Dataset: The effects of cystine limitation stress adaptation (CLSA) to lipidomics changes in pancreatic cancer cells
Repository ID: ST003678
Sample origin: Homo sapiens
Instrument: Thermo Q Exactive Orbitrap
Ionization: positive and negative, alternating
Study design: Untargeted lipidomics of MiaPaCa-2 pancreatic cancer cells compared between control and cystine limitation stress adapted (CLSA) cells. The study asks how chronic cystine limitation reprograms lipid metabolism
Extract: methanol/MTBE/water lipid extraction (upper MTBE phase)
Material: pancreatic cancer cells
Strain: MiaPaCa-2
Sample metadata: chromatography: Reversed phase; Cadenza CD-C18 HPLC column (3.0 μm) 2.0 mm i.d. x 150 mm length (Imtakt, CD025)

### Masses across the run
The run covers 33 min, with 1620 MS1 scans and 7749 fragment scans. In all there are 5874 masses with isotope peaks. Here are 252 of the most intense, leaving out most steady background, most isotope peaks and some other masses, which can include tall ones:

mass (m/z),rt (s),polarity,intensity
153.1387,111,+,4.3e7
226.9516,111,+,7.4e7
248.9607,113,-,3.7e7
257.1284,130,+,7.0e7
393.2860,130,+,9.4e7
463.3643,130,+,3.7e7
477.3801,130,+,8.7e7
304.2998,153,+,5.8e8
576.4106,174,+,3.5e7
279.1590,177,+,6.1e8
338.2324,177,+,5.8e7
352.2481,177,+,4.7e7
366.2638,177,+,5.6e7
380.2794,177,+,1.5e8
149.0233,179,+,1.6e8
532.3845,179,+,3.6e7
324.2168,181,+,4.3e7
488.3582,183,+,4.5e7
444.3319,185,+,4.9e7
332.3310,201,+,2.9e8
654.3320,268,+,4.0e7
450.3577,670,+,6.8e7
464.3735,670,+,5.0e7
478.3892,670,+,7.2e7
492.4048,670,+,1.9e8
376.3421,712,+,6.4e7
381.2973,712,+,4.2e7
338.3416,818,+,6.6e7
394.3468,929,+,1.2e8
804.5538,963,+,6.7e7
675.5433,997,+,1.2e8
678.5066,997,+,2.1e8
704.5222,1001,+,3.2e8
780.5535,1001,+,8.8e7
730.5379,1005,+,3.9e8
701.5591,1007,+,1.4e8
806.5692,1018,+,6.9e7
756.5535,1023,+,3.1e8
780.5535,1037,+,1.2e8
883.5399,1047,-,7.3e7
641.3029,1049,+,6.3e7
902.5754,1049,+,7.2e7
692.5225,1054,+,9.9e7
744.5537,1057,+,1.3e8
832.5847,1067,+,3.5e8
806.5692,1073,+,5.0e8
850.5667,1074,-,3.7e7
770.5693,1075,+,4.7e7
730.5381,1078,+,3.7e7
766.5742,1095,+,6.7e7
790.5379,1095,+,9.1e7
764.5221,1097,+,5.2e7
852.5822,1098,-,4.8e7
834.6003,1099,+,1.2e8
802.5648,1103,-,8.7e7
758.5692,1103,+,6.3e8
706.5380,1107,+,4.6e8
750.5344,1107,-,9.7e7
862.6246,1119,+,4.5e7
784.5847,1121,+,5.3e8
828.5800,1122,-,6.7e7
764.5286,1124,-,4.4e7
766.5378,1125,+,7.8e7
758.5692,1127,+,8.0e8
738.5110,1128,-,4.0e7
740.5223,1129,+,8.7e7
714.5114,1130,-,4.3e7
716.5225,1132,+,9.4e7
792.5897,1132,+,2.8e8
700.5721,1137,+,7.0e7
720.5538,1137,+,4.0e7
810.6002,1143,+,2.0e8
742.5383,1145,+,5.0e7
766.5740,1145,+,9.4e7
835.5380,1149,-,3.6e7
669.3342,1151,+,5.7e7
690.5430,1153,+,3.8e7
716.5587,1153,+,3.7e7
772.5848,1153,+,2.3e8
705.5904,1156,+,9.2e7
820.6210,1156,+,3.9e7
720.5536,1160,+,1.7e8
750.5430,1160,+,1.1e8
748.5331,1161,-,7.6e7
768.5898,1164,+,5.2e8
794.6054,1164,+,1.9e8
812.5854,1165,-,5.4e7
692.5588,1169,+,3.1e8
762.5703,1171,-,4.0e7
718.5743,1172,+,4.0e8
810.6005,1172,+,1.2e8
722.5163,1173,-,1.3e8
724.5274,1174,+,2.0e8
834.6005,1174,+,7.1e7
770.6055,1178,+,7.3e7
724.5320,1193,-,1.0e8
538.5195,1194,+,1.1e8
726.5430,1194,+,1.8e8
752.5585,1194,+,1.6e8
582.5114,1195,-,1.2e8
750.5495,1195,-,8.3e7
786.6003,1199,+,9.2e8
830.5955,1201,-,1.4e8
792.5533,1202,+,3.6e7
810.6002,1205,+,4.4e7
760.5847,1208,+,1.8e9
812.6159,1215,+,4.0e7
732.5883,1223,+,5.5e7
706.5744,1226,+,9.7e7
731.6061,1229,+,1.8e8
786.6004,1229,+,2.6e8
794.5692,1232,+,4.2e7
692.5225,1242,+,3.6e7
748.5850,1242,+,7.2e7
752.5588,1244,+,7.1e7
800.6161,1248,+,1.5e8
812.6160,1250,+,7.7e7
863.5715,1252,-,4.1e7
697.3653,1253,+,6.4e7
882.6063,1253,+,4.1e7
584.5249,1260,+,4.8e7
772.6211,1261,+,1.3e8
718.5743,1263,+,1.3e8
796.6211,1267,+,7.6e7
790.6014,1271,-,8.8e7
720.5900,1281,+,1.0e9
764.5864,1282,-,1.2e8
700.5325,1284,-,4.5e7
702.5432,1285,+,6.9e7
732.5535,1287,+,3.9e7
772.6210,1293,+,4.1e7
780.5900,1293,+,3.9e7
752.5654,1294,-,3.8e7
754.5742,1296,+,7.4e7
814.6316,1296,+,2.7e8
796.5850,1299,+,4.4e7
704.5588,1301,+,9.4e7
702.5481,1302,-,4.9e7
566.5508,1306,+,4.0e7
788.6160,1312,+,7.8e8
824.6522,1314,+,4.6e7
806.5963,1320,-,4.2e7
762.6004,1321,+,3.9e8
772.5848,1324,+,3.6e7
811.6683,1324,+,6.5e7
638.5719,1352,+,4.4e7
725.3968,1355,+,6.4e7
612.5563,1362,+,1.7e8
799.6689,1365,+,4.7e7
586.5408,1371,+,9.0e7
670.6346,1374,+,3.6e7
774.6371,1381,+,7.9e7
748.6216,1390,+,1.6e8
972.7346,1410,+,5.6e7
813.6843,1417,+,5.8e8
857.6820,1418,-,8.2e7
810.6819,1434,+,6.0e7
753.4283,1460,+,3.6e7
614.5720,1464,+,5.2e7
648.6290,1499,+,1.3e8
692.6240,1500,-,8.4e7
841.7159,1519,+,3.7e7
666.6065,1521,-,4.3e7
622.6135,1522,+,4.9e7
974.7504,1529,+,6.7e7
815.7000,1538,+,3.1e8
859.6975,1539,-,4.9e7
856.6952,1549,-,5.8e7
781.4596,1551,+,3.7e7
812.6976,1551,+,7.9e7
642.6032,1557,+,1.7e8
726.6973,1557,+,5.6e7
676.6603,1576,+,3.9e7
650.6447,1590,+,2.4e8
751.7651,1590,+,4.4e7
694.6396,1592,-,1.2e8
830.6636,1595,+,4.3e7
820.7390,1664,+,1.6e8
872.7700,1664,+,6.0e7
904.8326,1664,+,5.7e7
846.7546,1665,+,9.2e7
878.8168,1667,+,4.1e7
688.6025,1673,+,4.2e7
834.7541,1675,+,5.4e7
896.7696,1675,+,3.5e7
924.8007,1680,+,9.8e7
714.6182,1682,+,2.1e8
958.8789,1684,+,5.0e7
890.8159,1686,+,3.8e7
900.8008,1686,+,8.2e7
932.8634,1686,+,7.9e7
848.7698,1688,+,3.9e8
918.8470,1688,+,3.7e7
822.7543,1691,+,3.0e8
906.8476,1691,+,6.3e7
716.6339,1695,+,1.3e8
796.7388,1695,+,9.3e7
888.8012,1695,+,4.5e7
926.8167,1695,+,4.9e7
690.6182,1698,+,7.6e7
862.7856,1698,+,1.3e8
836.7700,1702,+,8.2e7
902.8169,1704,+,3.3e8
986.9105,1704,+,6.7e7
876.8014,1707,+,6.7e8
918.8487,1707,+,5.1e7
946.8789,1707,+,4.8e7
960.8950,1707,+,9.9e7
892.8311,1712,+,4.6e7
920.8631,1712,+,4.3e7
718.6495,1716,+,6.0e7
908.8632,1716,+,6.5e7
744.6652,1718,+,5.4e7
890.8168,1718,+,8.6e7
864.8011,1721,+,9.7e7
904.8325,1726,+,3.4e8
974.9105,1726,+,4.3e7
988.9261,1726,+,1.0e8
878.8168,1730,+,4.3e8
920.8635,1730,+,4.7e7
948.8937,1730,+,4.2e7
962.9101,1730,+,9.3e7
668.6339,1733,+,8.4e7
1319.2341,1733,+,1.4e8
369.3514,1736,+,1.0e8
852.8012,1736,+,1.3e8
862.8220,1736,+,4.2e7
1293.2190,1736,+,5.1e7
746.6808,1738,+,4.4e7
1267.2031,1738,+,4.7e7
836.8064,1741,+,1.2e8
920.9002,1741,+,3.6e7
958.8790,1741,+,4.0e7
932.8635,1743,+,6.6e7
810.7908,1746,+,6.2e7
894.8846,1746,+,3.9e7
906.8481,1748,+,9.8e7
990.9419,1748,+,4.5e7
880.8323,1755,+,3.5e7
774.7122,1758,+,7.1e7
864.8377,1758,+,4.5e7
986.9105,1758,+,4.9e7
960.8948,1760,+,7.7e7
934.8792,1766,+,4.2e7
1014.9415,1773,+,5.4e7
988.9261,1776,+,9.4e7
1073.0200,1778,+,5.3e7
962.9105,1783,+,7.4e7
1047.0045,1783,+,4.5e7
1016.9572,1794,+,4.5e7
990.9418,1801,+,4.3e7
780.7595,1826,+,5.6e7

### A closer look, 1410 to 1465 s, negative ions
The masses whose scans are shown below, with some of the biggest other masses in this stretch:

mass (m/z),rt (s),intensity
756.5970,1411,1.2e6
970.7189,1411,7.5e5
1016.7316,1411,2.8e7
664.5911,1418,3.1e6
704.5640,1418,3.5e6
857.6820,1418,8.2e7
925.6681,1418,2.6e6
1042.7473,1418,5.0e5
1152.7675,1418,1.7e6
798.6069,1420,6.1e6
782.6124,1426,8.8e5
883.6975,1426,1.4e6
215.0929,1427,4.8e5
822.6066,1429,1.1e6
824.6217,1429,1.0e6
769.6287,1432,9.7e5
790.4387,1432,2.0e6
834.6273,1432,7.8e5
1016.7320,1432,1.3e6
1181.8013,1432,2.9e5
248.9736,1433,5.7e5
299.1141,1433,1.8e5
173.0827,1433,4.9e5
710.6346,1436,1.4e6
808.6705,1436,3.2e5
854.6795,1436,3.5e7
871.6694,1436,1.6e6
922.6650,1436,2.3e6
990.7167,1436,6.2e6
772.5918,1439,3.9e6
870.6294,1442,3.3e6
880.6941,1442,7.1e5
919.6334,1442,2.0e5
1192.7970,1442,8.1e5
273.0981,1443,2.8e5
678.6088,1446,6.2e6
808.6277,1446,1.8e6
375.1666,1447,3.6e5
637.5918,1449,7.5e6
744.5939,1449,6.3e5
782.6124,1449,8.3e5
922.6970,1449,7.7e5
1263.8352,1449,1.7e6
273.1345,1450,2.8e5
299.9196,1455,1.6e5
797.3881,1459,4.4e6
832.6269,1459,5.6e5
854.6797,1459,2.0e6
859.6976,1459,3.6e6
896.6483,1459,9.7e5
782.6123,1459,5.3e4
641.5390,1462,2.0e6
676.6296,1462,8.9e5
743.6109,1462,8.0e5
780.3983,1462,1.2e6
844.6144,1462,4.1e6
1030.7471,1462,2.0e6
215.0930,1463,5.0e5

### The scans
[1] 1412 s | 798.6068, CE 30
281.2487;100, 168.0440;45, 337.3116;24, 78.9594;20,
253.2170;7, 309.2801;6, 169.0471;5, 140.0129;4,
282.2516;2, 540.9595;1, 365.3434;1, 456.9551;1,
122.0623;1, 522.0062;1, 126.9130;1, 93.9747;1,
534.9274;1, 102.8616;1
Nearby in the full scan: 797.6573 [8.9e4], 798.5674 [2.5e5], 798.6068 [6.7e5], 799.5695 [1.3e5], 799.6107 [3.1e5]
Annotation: Ion C45H85NO8P-, likely [M-H]- of C45H86NO8P; structure open. Estimated probability 0.96. Likely class: Glycerophospholipids.
Fragment ions:
- 337.3116 C22H41O2-
- 309.2801 C20H37O2-
- 281.2487 C18H33O2-
- 253.2170 C16H29O2-
- 168.0440 C4H11NO4P-
- 78.9594 O3P-

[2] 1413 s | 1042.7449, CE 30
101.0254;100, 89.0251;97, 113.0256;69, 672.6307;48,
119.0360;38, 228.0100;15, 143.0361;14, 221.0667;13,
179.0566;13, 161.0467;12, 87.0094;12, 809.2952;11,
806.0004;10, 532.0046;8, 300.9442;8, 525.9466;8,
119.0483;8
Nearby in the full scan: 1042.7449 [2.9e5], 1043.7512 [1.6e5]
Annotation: Low-mass fragments fit 89.0251 C3H5O3-, 87.0094 C3H3O3-.

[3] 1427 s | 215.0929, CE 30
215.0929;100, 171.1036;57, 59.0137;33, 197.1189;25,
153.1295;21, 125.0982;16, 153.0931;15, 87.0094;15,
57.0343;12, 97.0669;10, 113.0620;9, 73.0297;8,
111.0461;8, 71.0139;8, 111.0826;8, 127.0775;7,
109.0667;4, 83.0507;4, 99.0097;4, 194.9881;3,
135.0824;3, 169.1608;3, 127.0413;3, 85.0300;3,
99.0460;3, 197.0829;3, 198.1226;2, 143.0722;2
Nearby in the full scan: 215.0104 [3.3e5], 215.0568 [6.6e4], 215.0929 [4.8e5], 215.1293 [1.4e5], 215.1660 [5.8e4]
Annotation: Best ion formula, uncertain: C10H15O5-. Estimated probability 0.84. The spectrum may be mixed.
Fragment ions:
- 215.0929 C10H15O5- precursor
- 197.0829 C10H13O4- (H2O lost)
- 171.1036 C9H15O3- (CO2 lost)
- 153.0931 C9H13O2- (CH2O3 lost)
- 143.0722 C7H11O3- (C3H4O2 lost)
- 135.0824 C9H11O- (CH4O4 lost)
- 127.0775 C7H11O2- (C3H4O3 lost)
- 125.0982 C8H13O- (C2H2O4 lost)
- 111.0826 C7H11O-
- 111.0461 C6H7O2-
- 109.0667 C7H9O-
- 99.0460 C5H7O2-
- 99.0097 C4H3O3-
- 97.0669 C6H9O-
- 87.0094 C3H3O3-
- 85.0300 C4H5O2-
- 83.0507 C5H7O-
- 73.0297 C3H5O2-
- 71.0139 C3H3O2-
- 59.0137 C2H3O2-
- 57.0343 C3H5O-

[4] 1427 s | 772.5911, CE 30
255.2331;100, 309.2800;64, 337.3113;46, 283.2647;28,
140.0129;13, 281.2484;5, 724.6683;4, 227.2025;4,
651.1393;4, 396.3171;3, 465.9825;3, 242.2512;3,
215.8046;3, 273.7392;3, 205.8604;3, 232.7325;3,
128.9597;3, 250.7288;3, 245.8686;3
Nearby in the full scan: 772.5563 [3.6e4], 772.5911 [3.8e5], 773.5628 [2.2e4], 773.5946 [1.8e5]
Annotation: Ion C43H83NO8P-, likely [M-H]- of C43H84NO8P; structure open. Estimated probability 0.90. Likely class: Glycerophospholipids.
Fragment ions:
- 337.3113 C22H41O2-
- 309.2800 C20H37O2-
- 283.2647 C18H35O2-
- 281.2484 C18H33O2-
- 255.2331 C16H31O2-
- 227.2025 C14H27O2-
- 140.0129 C2H7NO4P-

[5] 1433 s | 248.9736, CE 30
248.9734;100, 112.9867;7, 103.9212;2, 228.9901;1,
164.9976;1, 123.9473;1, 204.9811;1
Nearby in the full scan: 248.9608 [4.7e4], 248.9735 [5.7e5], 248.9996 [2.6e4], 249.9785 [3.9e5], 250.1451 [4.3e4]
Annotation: Reads as inorganic or metal-containing ion. Estimated probability 0.65.

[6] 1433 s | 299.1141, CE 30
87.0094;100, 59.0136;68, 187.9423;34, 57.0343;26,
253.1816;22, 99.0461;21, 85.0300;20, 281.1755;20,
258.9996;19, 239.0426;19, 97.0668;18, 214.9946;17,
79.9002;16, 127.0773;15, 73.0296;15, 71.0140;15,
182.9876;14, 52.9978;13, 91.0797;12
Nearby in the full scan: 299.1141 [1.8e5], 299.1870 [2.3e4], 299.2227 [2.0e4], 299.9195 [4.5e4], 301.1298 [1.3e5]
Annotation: The ion is C14H19O7-. Estimated probability 0.92.
Fragment ions:
- 127.0773 C7H11O2-
- 99.0461 C5H7O2-
- 97.0668 C6H9O-
- 87.0094 C3H3O3-
- 85.0300 C4H5O2-
- 73.0296 C3H5O2-
- 71.0140 C3H3O2-
- 59.0136 C2H3O2-
- 57.0343 C3H5O-

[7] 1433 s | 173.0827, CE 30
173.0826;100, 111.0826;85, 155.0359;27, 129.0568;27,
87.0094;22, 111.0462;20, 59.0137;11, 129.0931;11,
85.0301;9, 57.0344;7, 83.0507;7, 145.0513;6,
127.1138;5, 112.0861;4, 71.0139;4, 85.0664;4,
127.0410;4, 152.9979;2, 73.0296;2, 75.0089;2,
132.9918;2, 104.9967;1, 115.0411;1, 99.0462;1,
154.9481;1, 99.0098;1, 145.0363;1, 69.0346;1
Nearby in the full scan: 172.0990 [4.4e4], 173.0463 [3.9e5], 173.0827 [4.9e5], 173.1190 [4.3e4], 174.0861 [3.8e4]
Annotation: The ion is C8H13O4-. Estimated probability 0.90.
Fragment ions:
- 173.0826 C8H13O4- precursor
- 145.0513 C6H9O4- (C2H4 lost)
- 129.0931 C7H13O2- (CO2 lost)
- 127.0410 C6H7O3- (C2H6O lost)
- 111.0826 C7H11O- (CH2O3 lost)
- 111.0462 C6H7O2- (C2H6O2 lost)
- 87.0094 C3H3O3- (C5H10O lost)
- 85.0664 C5H9O- (C3H4O3 lost)
- 85.0301 C4H5O2- (C4H8O2 lost)
- 83.0507 C5H7O- (C3H6O3 lost)
- 71.0139 C3H3O2-
- 59.0137 C2H3O2-
- 57.0344 C3H5O-

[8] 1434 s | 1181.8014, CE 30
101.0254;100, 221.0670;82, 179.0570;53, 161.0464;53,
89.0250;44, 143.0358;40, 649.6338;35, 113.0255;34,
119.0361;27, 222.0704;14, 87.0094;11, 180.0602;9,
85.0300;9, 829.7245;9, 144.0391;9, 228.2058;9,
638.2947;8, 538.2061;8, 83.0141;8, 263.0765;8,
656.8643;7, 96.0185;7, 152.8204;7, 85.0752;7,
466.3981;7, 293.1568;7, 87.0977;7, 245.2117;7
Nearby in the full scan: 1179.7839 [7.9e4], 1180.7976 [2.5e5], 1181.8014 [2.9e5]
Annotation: [M+HCOO]- of C60H113NO18; a weak lead is CCCCCCCCCCCCCC=CC(O)C(COC1OC(COC2OC(CO)C(OC3OC(CO)C(O)C(O)C3O)C(O)C2O)C(O)C(O)C1O)NC(=O)CCCCCCCCCCCCCCCCCCCCCCC or something close to it. Estimated probability 0.52. Likely class: Sphingolipids. What was isolated is the M+1 isotope of that ion.

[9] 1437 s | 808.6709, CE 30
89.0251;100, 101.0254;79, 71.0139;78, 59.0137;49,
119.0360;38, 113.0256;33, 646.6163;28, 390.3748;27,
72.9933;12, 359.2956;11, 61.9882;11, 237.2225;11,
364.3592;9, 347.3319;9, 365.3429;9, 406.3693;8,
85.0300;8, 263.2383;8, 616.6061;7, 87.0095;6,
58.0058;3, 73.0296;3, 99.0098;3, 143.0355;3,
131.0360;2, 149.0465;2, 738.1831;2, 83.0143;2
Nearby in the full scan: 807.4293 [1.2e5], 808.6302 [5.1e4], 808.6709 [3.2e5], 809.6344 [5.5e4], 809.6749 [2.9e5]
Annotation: The ion is C48H90NO8-. Estimated probability 0.94.
Fragment ions:
- 646.6163 C42H80NO3-
- 616.6061 C41H78NO2-
- 406.3693 C26H48NO2-
- 390.3748 C26H48NO-
- 365.3429 C24H45O2-
- 364.3592 C24H46NO-
- 359.2956 C24H39O2-
- 347.3319 C24H43O-
- 263.2383 C18H31O-
- 237.2225 C16H29O-
- 119.0360 C4H7O4-
- 101.0254 C4H5O3-
- 89.0251 C3H5O3-
- 87.0095 C3H3O3-
- 85.0300 C4H5O2-
- 72.9933 C2HO3-
- 71.0139 C3H3O2-
- 59.0137 C2H3O2-

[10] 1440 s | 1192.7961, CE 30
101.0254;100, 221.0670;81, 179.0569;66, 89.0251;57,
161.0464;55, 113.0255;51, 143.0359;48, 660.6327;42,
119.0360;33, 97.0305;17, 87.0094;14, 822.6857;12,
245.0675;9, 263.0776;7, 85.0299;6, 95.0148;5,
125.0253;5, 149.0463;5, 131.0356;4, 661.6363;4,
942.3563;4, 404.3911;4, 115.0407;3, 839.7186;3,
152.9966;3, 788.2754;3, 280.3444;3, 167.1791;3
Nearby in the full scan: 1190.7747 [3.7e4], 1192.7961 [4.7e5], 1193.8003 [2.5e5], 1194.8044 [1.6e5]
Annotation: [M+CH3COO]- of C60H111NO18; a weak lead is iGb3Cer d18:1/24:1, CCCCCCCCC=CCCCCCCCCCCCCCC(=O)NC(COC1OC(CO)C(OC2OC(CO)C(O)C(OC3OC(CO)C(O)C(O)C3O)C2O)C(O)C1O)C(O)C=CCCCCCCCCCCCCC or something close to it. Estimated probability 0.52. Likely class: Sphingolipids.
Fragment ions:
- 822.6857 C49H92NO8-
- 263.0776 C10H15O8-
- 245.0675 C10H13O7-
- 221.0670 C8H13O7-
- 179.0569 C6H11O6-
- 161.0464 C6H9O5-
- 149.0463 C5H9O5-
- 143.0359 C6H7O4-
- 131.0356 C5H7O4-
- 125.0253 C6H5O3-
- 119.0360 C4H7O4-
- 113.0255 C5H5O3-
- 101.0254 C4H5O3-
- 97.0305 C5H5O2-
- 95.0148 C5H3O2-
- 89.0251 C3H5O3-
- 87.0094 C3H3O3-
- 85.0299 C4H5O2-

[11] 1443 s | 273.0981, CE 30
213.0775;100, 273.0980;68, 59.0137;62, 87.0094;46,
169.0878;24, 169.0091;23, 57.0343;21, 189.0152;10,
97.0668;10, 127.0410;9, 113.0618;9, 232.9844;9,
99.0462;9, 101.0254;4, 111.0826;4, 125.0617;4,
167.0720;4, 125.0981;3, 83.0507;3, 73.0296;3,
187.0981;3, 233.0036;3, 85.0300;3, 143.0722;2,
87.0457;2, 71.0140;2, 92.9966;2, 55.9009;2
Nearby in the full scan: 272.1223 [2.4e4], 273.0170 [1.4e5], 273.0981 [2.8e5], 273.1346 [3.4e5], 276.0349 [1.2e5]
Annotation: The ion is C12H17O7-. Estimated probability 0.99.
Fragment ions:
- 273.0980 C12H17O7- precursor
- 213.0775 C10H13O5- (C2H4O2 lost)
- 169.0878 C9H13O3-
- 127.0410 C6H7O3-
- 125.0617 C7H9O2-
- 113.0618 C6H9O2-
- 111.0826 C7H11O-
- 101.0254 C4H5O3-
- 99.0462 C5H7O2-
- 97.0668 C6H9O-
- 87.0094 C3H3O3-
- 59.0137 C2H3O2-
- 57.0343 C3H5O-

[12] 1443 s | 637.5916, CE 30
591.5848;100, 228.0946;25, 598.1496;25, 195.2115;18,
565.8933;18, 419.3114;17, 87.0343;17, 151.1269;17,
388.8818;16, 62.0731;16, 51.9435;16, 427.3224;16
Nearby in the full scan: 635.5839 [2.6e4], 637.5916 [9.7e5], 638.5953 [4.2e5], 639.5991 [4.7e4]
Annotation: Precursor loses CH2O2 to 591.5848. Candidate ion formulas, none certain: C39H77N2O4- 0.31.

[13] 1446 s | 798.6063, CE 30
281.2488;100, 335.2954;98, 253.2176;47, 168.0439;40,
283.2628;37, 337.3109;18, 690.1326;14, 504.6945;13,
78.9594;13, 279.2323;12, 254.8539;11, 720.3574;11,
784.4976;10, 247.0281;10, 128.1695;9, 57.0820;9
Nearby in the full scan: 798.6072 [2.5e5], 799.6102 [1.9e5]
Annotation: Ion C45H85NO8P-, likely [M-H]- of C45H86NO8P; structure open. Estimated probability 0.95. Likely class: Glycerophospholipids.
Fragment ions:
- 337.3109 C22H41O2-
- 335.2954 C22H39O2-
- 281.2488 C18H33O2-
- 279.2323 C18H31O2-
- 253.2176 C16H29O2-
- 168.0439 C4H11NO4P-
- 78.9594 O3P-

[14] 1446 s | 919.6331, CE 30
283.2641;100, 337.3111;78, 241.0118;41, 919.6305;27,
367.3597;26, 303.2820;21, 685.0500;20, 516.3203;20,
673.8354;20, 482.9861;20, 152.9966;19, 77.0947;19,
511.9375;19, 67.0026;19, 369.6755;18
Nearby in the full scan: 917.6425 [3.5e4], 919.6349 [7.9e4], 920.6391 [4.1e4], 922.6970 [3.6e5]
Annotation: Level 3: PI 18:0_22:1 | C49H93O13P | [M-H]-.
Fragment ions:
- 919.6305 C49H92O13P- precursor
- 516.3203 C27H49O7P-•
- 367.3597 C24H47O2-
- 337.3111 C22H41O2-
- 283.2641 C18H35O2-
- 241.0118 C6H10O8P-
- 152.9966 C3H6O5P-

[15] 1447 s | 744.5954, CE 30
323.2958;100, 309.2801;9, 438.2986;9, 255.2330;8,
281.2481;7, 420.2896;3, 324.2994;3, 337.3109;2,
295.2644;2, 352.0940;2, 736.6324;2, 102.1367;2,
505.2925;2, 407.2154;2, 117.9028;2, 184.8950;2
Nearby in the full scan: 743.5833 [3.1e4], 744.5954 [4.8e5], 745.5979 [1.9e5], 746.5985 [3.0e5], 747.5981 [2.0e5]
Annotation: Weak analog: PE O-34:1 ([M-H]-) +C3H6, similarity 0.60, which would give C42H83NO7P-.

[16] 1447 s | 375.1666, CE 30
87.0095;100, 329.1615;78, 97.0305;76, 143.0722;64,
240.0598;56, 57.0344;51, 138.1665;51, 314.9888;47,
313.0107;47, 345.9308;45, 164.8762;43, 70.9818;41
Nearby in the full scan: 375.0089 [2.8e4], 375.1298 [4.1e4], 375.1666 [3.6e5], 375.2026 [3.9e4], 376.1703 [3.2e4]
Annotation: Best ion formula, uncertain: C17H27O9-. Estimated probability 0.74.
Fragment ions:
- 329.1615 C16H25O7- (CH2O2 lost)
- 143.0722 C7H11O3-
- 97.0305 C5H5O2-
- 87.0095 C3H3O3-
- 57.0344 C3H5O-

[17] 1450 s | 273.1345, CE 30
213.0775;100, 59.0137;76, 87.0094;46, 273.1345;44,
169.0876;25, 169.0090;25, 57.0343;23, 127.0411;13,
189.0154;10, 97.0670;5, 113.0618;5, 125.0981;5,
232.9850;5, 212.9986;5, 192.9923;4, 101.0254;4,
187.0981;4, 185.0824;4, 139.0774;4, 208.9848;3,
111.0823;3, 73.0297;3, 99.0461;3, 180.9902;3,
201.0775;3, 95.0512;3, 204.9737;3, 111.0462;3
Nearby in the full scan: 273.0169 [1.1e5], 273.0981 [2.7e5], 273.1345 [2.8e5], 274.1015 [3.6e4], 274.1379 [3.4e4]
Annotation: The ion is C13H21O6-. Estimated probability 1.00.
Fragment ions:
- 273.1345 C13H21O6- precursor
- 213.0775 C10H13O5- (C3H8O lost)
- 169.0876 C9H13O3-
- 127.0411 C6H7O3-
- 125.0981 C8H13O-
- 113.0618 C6H9O2-
- 87.0094 C3H3O3-
- 59.0137 C2H3O2-
- 57.0343 C3H5O-

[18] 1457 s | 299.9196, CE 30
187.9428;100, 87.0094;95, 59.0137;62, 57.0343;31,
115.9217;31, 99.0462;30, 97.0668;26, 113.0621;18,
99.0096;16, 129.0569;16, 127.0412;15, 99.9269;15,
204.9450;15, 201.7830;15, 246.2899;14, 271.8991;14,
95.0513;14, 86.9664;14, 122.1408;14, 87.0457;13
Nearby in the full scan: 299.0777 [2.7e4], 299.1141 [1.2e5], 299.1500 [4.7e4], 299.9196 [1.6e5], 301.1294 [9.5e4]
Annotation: Low-mass fragments fit 87.0457 C4H7O2-, 87.0094 C3H3O3-, 59.0137 C2H3O2-, 57.0343 C3H5O-.

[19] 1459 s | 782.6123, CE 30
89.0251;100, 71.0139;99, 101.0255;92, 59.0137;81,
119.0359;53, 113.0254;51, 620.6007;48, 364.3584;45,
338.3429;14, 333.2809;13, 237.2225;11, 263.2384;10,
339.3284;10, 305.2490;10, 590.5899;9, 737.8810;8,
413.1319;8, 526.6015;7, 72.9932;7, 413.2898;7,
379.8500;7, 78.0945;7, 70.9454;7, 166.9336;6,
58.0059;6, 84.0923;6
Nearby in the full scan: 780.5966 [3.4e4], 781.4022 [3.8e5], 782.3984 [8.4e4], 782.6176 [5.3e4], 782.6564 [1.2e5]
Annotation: Low-mass fragments fit 89.0251 C3H5O3-, 72.9932 C2HO3-, 71.0139 C3H3O2-, 59.0137 C2H3O2-. The spectrum may be mixed.

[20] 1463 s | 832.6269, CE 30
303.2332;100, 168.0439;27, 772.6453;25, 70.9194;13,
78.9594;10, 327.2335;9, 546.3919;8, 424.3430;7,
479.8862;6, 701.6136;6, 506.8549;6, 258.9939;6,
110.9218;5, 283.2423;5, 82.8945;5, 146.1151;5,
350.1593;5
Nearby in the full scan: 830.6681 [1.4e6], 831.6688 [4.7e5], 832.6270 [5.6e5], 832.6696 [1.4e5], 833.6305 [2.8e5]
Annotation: Ion C49H87NO7P-, likely [M-H]- of C49H88NO7P; structure open. Estimated probability 0.89. Likely class: Glycerophospholipids.
Fragment ions:
- 546.3919 C29H57NO6P-
- 424.3430 C25H46NO4-
- 327.2335 C22H31O2-
- 303.2332 C20H31O2-
- 283.2423 C21H31-
- 168.0439 C4H11NO4P-
- 78.9594 O3P-

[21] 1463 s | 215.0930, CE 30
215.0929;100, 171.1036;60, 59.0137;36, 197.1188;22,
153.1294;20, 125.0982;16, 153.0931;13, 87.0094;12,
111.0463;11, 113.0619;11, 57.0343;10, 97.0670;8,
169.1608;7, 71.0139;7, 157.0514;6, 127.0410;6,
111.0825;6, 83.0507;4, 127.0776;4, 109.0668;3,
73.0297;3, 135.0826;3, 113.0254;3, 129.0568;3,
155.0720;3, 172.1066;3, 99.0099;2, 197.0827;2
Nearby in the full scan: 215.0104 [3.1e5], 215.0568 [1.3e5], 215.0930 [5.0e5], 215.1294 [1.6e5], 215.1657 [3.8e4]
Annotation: Best ion formula, uncertain: C10H15O5-. The call may need more than this one scan. Estimated probability 0.70. The spectrum may be mixed.
Fragment ions:
- 215.0929 C10H15O5- precursor
- 197.0827 C10H13O4- (H2O lost)
- 171.1036 C9H15O3- (CO2 lost)
- 157.0514 C7H9O4- (C3H6O lost)
- 155.0720 C8H11O3- (C2H4O2 lost)
- 153.0931 C9H13O2- (CH2O3 lost)
- 135.0826 C9H11O- (CH4O4 lost)
- 129.0568 C6H9O3- (C4H6O2 lost)
- 127.0410 C6H7O3- (C4H8O2 lost)
- 125.0982 C8H13O- (C2H2O4 lost)
- 113.0619 C6H9O2-
- 113.0254 C5H5O3-
- 111.0825 C7H11O-
- 109.0668 C7H9O-
- 87.0094 C3H3O3-
- 83.0507 C5H7O-
- 73.0297 C3H5O2-
- 71.0139 C3H3O2-
- 59.0137 C2H3O2-
- 57.0343 C3H5O-

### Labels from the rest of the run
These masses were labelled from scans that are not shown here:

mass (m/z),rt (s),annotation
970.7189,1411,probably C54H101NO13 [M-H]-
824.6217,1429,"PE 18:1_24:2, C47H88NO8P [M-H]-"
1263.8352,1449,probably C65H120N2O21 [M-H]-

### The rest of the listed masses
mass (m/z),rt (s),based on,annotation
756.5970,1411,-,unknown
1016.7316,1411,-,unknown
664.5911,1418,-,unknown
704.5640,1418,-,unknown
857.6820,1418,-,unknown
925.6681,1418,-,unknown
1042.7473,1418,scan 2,unknown
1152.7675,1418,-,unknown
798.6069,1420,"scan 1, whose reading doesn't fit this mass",unknown
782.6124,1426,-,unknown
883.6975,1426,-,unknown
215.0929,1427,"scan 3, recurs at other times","tentatively C10H15O5- (the spectrum may be mixed) (perhaps background, or a peak's tail)"
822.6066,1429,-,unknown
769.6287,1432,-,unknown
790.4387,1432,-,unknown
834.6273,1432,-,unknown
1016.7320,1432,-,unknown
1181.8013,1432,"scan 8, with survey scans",probably an isotope peak of 1180.7966
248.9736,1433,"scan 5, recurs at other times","probably an inorganic or metal-containing ion (perhaps background, or a peak's tail)"
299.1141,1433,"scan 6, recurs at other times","C14H19O7- (perhaps background, or a peak's tail)"
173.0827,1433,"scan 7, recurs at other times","C8H13O4- (perhaps background, or a peak's tail)"
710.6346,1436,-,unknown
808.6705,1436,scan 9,"C48H90NO8-, which with 871.6694 and 922.6650 fits [M-H]- of C48H91NO8"
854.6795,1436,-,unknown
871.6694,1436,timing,probably [M+NO3]- of the molecule that gives 808.6705 (C48H91NO8)
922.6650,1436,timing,probably [M+CF3COO]- of the molecule that gives 808.6705 (C48H91NO8)
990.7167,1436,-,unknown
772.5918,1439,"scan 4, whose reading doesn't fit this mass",unknown
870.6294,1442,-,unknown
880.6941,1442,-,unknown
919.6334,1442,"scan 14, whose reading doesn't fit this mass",unknown
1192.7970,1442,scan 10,"tentatively iGb3Cer d18:1/24:1 or an isomer, C60H111NO18 [M+CH3COO]-"
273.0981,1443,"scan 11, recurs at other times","C12H17O7- (perhaps background, or a peak's tail)"
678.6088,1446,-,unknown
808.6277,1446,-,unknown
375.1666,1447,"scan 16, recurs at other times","tentatively C17H27O9- (perhaps background, or a peak's tail)"
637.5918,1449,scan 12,unknown
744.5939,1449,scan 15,unknown
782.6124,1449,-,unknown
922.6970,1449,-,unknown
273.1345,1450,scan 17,C13H21O6-
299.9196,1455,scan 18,unknown
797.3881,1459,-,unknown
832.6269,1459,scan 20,probably C49H88NO7P [M-H]-
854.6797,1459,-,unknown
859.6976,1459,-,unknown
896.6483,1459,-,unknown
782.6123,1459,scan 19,unknown
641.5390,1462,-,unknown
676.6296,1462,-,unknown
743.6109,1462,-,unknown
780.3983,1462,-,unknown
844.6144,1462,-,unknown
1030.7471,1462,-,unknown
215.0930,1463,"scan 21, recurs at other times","tentatively C10H15O5- (the spectrum may be mixed) (perhaps background, or a peak's tail)"

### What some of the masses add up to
- At 1436 s, 3 masses probably come from one molecule, C48H91NO8: 808.6705 [M-H]-, 871.6694 [M+NO3]- and 922.6650 [M+CF3COO]-.